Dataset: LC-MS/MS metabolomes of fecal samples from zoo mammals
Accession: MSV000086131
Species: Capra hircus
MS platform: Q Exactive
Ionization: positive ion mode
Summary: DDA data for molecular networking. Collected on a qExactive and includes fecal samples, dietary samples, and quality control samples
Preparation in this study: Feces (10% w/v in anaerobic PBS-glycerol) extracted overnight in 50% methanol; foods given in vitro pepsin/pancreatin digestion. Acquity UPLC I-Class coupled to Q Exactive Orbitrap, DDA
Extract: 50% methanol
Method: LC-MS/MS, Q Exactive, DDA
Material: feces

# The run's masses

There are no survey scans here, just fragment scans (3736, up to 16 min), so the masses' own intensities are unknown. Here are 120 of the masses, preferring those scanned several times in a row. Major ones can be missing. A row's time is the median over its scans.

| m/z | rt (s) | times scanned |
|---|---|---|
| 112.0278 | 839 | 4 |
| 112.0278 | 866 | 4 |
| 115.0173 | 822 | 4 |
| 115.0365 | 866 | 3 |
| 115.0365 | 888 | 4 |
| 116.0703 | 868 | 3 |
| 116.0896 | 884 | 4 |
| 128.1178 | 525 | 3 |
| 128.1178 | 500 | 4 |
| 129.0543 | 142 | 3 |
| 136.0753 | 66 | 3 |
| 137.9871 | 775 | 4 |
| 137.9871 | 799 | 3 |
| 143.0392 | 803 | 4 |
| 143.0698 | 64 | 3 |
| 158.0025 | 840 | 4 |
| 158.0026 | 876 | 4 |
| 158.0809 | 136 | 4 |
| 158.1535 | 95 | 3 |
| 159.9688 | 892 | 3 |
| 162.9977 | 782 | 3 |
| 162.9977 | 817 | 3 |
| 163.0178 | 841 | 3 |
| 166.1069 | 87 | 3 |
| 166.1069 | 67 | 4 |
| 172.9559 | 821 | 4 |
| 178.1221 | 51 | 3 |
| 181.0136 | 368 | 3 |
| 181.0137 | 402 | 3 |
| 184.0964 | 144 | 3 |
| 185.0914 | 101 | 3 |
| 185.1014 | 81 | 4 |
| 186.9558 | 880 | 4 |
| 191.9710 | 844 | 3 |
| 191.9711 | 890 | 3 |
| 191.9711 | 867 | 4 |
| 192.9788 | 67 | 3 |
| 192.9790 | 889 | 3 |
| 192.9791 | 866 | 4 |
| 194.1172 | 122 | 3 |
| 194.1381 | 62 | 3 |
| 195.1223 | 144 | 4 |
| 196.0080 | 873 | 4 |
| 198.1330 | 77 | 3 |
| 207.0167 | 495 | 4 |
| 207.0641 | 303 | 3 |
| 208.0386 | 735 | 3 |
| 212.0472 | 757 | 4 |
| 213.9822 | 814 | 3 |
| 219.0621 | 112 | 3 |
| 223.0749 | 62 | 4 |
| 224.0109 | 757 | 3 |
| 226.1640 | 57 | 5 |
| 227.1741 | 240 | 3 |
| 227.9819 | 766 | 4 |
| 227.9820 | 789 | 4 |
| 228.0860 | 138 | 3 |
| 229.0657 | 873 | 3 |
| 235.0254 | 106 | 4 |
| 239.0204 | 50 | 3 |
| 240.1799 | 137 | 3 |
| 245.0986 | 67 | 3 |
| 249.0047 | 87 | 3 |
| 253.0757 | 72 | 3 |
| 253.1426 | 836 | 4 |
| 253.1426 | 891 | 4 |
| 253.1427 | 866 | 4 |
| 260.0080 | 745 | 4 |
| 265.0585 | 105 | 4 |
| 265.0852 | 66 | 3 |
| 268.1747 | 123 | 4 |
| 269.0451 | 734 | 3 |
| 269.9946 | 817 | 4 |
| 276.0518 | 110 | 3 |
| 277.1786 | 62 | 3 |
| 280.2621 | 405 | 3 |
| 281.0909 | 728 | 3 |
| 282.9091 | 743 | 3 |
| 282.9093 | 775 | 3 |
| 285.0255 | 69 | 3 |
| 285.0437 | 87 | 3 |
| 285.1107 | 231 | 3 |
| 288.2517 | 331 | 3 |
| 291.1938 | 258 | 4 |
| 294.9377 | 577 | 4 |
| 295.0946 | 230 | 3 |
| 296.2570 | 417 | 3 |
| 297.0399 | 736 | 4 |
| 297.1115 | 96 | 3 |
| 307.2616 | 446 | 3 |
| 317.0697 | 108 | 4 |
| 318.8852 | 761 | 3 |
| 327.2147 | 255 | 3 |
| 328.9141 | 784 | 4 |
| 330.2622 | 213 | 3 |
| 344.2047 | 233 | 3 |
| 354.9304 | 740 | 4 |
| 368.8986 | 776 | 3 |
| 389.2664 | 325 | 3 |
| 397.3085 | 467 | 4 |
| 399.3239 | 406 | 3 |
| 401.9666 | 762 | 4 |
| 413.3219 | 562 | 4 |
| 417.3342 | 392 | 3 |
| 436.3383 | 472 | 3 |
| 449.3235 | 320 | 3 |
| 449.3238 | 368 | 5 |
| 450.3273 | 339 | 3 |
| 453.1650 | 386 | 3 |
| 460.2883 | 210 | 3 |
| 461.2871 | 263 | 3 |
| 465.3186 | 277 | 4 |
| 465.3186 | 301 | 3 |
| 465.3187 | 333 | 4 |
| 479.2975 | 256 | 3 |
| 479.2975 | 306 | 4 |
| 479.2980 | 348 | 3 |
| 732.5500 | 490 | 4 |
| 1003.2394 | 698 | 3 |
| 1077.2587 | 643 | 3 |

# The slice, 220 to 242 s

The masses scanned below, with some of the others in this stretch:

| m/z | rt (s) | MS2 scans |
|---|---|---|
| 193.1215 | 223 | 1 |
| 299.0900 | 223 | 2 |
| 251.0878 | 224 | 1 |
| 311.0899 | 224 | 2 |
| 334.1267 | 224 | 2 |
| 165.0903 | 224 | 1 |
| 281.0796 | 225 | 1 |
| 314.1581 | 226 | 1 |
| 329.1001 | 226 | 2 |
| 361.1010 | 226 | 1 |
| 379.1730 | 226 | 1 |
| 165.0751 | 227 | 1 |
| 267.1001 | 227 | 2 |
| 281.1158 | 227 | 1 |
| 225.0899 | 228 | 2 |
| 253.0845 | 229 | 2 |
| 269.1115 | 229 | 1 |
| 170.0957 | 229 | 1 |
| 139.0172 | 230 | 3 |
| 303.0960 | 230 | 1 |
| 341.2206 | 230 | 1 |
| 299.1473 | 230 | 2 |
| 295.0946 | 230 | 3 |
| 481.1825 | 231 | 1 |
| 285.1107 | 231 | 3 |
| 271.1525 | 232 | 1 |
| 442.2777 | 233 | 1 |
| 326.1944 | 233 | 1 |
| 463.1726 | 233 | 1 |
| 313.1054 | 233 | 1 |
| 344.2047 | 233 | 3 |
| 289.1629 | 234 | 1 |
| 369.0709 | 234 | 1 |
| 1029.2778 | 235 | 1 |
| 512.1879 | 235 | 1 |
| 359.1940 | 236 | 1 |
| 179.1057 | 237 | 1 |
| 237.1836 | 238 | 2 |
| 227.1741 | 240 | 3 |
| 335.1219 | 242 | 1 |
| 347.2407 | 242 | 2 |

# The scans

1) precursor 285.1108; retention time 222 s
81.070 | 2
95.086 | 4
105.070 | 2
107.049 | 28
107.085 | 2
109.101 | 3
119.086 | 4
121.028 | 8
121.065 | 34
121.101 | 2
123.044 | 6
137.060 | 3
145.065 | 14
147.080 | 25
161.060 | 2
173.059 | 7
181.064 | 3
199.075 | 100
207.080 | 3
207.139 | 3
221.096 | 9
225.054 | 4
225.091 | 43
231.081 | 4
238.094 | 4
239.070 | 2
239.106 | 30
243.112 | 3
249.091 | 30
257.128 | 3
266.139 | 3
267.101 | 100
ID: Ion C17H17O4+, likely [M+H]+ of C17H16O4; structure open.
Assigned peaks: 267.101 C17H15O3+ loss of H2O; 249.091 C17H13O2+ loss of 2 H2O; 239.106 C16H15O2+ loss of CH2O2; 231.081 C17H11O+ loss of 3 H2O; 225.091 C15H13O2+ loss of C2H4O2; 221.096 C16H13O+ loss of CH2O2 + H2O; 199.075 C13H11O2+ loss of C4H6O2; 173.059 C11H9O2+; 147.080 C10H11O+; 145.065 C10H9O+; 123.044 C7H7O2+; 121.065 C8H9O+; 121.028 C7H5O2+; 119.086 C9H11+; 107.049 C7H7O+

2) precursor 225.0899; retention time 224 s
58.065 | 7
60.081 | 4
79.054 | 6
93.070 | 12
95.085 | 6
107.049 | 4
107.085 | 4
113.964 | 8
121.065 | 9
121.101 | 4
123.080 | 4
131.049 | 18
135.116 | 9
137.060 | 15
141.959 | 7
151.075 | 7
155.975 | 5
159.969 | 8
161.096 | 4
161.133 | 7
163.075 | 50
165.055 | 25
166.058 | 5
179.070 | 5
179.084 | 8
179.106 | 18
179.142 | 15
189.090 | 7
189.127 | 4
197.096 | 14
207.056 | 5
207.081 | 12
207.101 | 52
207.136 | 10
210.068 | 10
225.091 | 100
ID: Ion formula probably C15H13O2+.

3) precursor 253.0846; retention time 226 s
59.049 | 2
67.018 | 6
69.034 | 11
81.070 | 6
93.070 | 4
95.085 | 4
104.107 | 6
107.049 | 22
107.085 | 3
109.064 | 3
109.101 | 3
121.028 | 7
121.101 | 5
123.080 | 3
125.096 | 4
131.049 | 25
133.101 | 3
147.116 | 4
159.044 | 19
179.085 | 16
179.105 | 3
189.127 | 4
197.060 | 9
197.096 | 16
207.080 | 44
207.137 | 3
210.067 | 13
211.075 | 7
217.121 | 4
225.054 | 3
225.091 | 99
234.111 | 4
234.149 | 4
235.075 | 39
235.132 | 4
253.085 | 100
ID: The ion is C16H13O3+.
Assigned peaks: 253.085 C16H13O3+ precursor; 235.075 C16H11O2+ loss of H2O; 225.091 C15H13O2+ loss of CO; 211.075 C14H11O2+ loss of C2H2O; 210.067 C14H10O2+•; 207.080 C15H11O+ loss of CH2O2; 197.096 C14H13O+ loss of C2O2; 197.060 C13H9O2+ loss of C3H4O; 179.085 C14H11+ loss of C2H2O3; 159.044 C10H7O2+ loss of C6H6O; 131.049 C9H7O+; 121.028 C7H5O2+; 107.049 C7H7O+; 69.034 C4H5O+; 67.018 C4H3O+

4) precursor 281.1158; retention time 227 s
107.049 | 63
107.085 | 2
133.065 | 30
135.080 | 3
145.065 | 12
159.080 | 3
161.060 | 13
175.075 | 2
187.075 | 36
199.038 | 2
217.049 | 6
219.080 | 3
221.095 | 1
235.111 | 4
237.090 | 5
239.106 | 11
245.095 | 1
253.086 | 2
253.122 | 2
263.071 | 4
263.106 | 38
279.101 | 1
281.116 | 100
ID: The ion is C18H17O3+.
Assigned peaks: 281.116 C18H17O3+ precursor; 263.106 C18H15O2+ loss of H2O; 239.106 C16H15O2+ loss of C2H2O; 237.090 C16H13O2+ loss of C2H4O; 235.111 C17H15O+ loss of CH2O2; 219.080 C16H11O+ loss of C2H6O2; 187.075 C12H11O2+ loss of C6H6O; 161.060 C10H9O2+; 159.080 C11H11O+; 145.065 C10H9O+; 135.080 C9H11O+; 133.065 C9H9O+; 107.049 C7H7O+

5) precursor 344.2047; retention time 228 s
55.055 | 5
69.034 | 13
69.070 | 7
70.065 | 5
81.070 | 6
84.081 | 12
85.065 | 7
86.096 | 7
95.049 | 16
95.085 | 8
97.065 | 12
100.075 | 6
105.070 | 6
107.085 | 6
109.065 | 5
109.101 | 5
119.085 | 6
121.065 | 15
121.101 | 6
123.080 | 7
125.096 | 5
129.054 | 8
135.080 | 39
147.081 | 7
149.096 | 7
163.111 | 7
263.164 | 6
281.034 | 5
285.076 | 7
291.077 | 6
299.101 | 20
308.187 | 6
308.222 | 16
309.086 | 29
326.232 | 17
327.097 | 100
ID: Ion formula probably C17H30NO6+. Some main peaks are unassigned, so the spectrum may be mixed.

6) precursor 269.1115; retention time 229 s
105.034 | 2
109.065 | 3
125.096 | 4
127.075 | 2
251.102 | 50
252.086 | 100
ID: The ion is C12H17N2O5+.
Assigned peaks: 252.086 C12H14NO5+ loss of NH3; 251.102 C12H15N2O4+ loss of H2O; 125.096 C8H13O+

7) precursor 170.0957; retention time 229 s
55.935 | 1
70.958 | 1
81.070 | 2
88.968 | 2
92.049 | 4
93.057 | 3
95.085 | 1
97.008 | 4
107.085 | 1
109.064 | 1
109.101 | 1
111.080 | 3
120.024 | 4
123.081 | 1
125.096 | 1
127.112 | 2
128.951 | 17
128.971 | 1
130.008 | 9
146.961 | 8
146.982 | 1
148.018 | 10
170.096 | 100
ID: Ion formula probably C12H12N+.

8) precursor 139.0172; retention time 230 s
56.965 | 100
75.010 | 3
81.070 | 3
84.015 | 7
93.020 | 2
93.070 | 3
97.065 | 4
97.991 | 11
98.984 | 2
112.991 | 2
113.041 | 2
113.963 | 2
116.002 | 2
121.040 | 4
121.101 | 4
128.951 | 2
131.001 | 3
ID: Probably not a sample metabolite as such: calcium adduct ion, CaC4H7N2O+.

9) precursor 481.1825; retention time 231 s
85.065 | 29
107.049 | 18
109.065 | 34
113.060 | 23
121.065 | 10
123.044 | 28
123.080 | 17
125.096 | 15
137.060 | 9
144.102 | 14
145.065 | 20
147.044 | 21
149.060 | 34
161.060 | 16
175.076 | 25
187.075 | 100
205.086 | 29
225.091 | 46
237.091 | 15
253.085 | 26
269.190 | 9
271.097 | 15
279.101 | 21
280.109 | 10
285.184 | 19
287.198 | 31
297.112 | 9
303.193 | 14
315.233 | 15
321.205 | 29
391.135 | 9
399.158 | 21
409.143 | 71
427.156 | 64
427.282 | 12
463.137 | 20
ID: Ion formula probably C27H29O8+. Another ion of the same compound would help confirm this.
Assigned peaks: 409.143 C27H21O4+; 399.158 C26H23O4+; 297.112 C18H17O4+; 285.184 C19H25O2+; 279.101 C18H15O3+; 271.097 C16H15O4+; 269.190 C19H25O+; 253.085 C16H13O3+; 237.091 C16H13O2+; 225.091 C15H13O2+; 205.086 C12H13O3+; 187.075 C12H11O2+; 175.076 C11H11O2+; 161.060 C10H9O2+; 149.060 C9H9O2+; 147.044 C9H7O2+; 145.065 C10H9O+; 137.060 C8H9O2+; 125.096 C8H13O+; 123.080 C8H11O+; 123.044 C7H7O2+; 121.065 C8H9O+; 113.060 C6H9O2+; 109.065 C7H9O+; 107.049 C7H7O+; 85.065 C5H9O+

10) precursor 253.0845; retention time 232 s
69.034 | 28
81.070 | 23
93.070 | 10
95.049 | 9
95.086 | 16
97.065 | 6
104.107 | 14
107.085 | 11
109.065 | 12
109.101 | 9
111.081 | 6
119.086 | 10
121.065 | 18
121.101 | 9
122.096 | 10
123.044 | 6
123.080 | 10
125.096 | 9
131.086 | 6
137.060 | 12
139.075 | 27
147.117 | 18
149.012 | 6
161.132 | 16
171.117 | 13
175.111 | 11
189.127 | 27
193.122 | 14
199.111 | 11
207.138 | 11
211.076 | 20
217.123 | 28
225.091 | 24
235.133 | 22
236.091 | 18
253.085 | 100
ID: Ion formula probably C16H13O3+.

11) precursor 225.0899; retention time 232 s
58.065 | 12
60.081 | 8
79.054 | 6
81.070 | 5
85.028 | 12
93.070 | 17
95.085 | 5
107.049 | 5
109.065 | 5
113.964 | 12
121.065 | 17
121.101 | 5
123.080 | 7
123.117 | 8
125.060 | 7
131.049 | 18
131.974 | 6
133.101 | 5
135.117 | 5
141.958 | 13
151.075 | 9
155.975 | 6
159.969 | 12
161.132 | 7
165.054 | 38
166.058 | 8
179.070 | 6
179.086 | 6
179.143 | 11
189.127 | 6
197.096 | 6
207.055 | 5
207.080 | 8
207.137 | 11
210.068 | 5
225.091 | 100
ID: Ion formula probably C15H13O2+.

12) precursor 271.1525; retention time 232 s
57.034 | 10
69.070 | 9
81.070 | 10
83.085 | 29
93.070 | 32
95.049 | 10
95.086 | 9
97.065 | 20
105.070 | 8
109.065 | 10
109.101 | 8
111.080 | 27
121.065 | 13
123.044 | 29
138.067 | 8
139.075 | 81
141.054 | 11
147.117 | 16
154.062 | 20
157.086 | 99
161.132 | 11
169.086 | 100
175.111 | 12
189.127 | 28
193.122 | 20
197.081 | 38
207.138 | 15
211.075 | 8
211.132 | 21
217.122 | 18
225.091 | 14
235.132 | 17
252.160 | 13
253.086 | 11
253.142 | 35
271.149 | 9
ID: The ion is C14H23O5+.
Assigned peaks: 253.142 C14H21O4+ loss of H2O; 235.132 C14H19O3+ loss of 2 H2O; 217.122 C14H17O2+ loss of 3 H2O; 211.132 C12H19O3+ loss of C2H4O2; 207.138 C13H19O2+ loss of CH2O2 + H2O; 197.081 C10H13O4+ loss of C4H10O; 193.122 C12H17O2+ loss of C2H6O3; 189.127 C13H17O+; 175.111 C12H15O+; 169.086 C9H13O3+; 161.132 C12H17+; 157.086 C8H13O3+; 154.062 C8H10O3+•; 147.117 C11H15+; 141.054 C7H9O3+; 139.075 C8H11O2+; 123.044 C7H7O2+; 121.065 C8H9O+; 111.080 C7H11O+; 109.101 C8H13+; 109.065 C7H9O+; 105.070 C8H9+; 97.065 C6H9O+; 95.086 C7H11+; 95.049 C6H7O+; 93.070 C7H9+; 83.085 C6H11+; 81.070 C6H9+; 69.070 C5H9+; 57.034 C3H5O+

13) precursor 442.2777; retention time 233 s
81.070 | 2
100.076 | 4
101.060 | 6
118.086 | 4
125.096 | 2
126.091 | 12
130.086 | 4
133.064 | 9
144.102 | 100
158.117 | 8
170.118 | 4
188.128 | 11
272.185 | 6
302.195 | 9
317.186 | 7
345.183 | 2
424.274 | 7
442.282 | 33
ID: Ion formula probably C23H40NO7+.
Assigned peaks: 442.282 C23H40NO7+ precursor; 302.195 C15H28NO5+; 272.185 C14H26NO4+; 188.128 C9H18NO3+; 158.117 C8H16NO2+; 144.102 C7H14NO2+; 133.064 C9H9O+; 130.086 C6H12NO2+; 126.091 C7H12NO+; 118.086 C5H12NO2+; 101.060 C5H9O2+; 100.076 C5H10NO+

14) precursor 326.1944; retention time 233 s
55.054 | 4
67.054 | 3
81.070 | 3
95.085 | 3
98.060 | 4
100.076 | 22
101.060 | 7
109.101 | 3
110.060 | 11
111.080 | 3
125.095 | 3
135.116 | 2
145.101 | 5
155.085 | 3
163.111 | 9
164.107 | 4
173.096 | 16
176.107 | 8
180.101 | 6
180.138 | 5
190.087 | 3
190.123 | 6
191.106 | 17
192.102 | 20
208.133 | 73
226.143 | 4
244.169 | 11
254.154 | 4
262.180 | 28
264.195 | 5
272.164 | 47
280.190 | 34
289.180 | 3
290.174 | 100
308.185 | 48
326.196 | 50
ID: The ion is C17H28NO5+.
Assigned peaks: 326.196 C17H28NO5+ precursor; 308.185 C17H26NO4+ loss of H2O; 290.174 C17H24NO3+ loss of 2 H2O; 280.190 C16H26NO3+ loss of CH2O2; 272.164 C17H22NO2+ loss of 3 H2O; 264.195 C16H26NO2+ loss of CH2O3; 262.180 C16H24NO2+ loss of CH2O2 + H2O; 244.169 C16H22NO+; 208.133 C12H18NO2+; 192.102 C11H14NO2+; 191.106 C12H15O2+; 190.123 C12H16NO+; 180.138 C11H18NO+; 180.101 C10H14NO2+; 176.107 C11H14NO+; 173.096 C12H13O+; 163.111 C11H15O+; 145.101 C11H13+; 110.060 C6H8NO+; 101.060 C5H9O2+; 100.076 C5H10NO+; 98.060 C5H8NO+; 55.054 C4H7+

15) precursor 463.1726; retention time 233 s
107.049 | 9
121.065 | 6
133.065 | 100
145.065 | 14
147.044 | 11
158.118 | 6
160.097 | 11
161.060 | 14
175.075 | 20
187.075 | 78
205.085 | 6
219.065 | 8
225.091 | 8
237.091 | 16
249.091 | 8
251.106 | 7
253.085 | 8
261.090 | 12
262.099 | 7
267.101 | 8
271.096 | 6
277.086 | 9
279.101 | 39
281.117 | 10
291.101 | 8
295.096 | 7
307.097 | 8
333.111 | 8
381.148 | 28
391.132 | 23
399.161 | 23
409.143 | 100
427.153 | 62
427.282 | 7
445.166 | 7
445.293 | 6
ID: Ion formula probably C27H27O7+.
Assigned peaks: 445.166 C27H25O6+ loss of H2O; 427.153 C27H23O5+ loss of 2 H2O; 409.143 C27H21O4+ loss of 3 H2O; 391.132 C27H19O3+; 381.148 C26H21O3+; 333.111 C21H17O4+; 307.097 C19H15O4+; 295.096 C18H15O4+; 291.101 C19H15O3+; 281.117 C18H17O3+; 279.101 C18H15O3+; 277.086 C18H13O3+; 271.096 C16H15O4+; 267.101 C17H15O3+; 261.090 C18H13O2+; 253.085 C16H13O3+; 251.106 C17H15O2+; 249.091 C17H13O2+; 237.091 C16H13O2+; 225.091 C15H13O2+; 219.065 C12H11O4+; 205.085 C12H13O3+; 187.075 C12H11O2+; 175.075 C11H11O2+; 161.060 C10H9O2+; 147.044 C9H7O2+; 145.065 C10H9O+; 133.065 C9H9O+; 121.065 C8H9O+; 107.049 C7H7O+

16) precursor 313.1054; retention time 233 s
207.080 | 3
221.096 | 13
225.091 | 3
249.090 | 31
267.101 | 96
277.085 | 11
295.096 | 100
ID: Ion C18H17O5+, likely [M+H]+ of C18H16O5; structure open.
Assigned peaks: 295.096 C18H15O4+ loss of H2O; 277.085 C18H13O3+ loss of 2 H2O; 267.101 C17H15O3+ loss of CH2O2; 249.090 C17H13O2+ loss of CH2O2 + H2O; 221.096 C16H13O+ loss of C2H4O4

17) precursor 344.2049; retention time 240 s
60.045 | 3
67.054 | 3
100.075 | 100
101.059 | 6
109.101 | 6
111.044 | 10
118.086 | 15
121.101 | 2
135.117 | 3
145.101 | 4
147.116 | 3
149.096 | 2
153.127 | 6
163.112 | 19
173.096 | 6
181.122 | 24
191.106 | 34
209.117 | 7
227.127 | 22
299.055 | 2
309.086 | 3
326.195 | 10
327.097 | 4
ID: Ion C17H30NO6+, likely [M+H]+ of C17H29NO6; structure open.
Assigned peaks: 326.195 C17H28NO5+ loss of H2O; 227.127 C12H19O4+; 209.117 C12H17O3+; 181.122 C11H17O2+; 173.096 C12H13O+; 163.112 C11H15O+; 153.127 C10H17O+; 118.086 C5H12NO2+; 111.044 C6H7O2+; 109.101 C8H13+; 101.059 C5H9O2+; 100.075 C5H10NO+

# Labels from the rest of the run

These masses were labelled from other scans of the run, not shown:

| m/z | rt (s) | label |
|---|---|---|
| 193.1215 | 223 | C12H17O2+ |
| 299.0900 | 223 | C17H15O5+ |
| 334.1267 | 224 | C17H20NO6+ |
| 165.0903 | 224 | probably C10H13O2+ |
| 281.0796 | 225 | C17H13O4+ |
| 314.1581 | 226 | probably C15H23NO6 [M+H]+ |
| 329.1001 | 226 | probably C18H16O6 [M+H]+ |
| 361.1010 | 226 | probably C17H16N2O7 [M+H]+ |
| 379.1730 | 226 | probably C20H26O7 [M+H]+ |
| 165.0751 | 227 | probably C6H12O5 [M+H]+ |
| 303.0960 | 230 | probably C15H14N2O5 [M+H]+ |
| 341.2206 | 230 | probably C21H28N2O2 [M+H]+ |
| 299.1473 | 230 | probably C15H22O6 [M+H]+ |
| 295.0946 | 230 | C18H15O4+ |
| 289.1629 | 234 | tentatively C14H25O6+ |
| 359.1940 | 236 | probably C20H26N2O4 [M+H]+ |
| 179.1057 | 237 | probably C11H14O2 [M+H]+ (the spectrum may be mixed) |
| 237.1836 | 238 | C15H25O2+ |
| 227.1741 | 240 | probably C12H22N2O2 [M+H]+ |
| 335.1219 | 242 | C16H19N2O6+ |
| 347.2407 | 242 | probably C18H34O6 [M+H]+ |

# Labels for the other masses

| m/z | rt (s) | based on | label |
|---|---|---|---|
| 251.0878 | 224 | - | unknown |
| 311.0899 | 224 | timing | probably [M+H-H2O]+ of the molecule that gives 329.1001 (C18H16O6) |
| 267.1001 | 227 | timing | probably [M+H-H2O]+ of the molecule that gives 285.1107 (C17H16O4) |
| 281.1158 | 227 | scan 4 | C18H17O3+ |
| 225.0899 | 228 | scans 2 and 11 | tentatively C15H13O2+ |
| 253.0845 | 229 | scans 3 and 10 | C16H13O3+ |
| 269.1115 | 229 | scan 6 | C12H17N2O5+ |
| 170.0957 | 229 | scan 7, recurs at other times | tentatively C12H12N+ (perhaps background, or a peak's tail) |
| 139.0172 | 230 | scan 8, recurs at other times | probably a calcium adduct ion (perhaps background, or a peak's tail) |
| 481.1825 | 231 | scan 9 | tentatively C27H29O8+ |
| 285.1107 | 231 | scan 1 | probably C17H16O4 [M+H]+ |
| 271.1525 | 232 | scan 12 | C14H23O5+ |
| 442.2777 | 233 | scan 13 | tentatively C23H40NO7+ |
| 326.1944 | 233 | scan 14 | C17H28NO5+ |
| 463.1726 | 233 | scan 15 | tentatively C27H27O7+ |
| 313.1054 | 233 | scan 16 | probably C18H16O5 [M+H]+ |
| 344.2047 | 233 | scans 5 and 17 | probably C17H29NO6 [M+H]+ |
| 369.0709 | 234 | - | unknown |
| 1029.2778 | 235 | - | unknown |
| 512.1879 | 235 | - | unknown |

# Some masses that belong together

- At 226 s, 2 masses probably come from one molecule, C18H16O6: 329.1001 [M+H]+ and 311.0899 [M+H-H2O]+.
- At 231 s, 2 masses probably come from one molecule, C17H16O4: 285.1107 [M+H]+ and 267.1001 [M+H-H2O]+.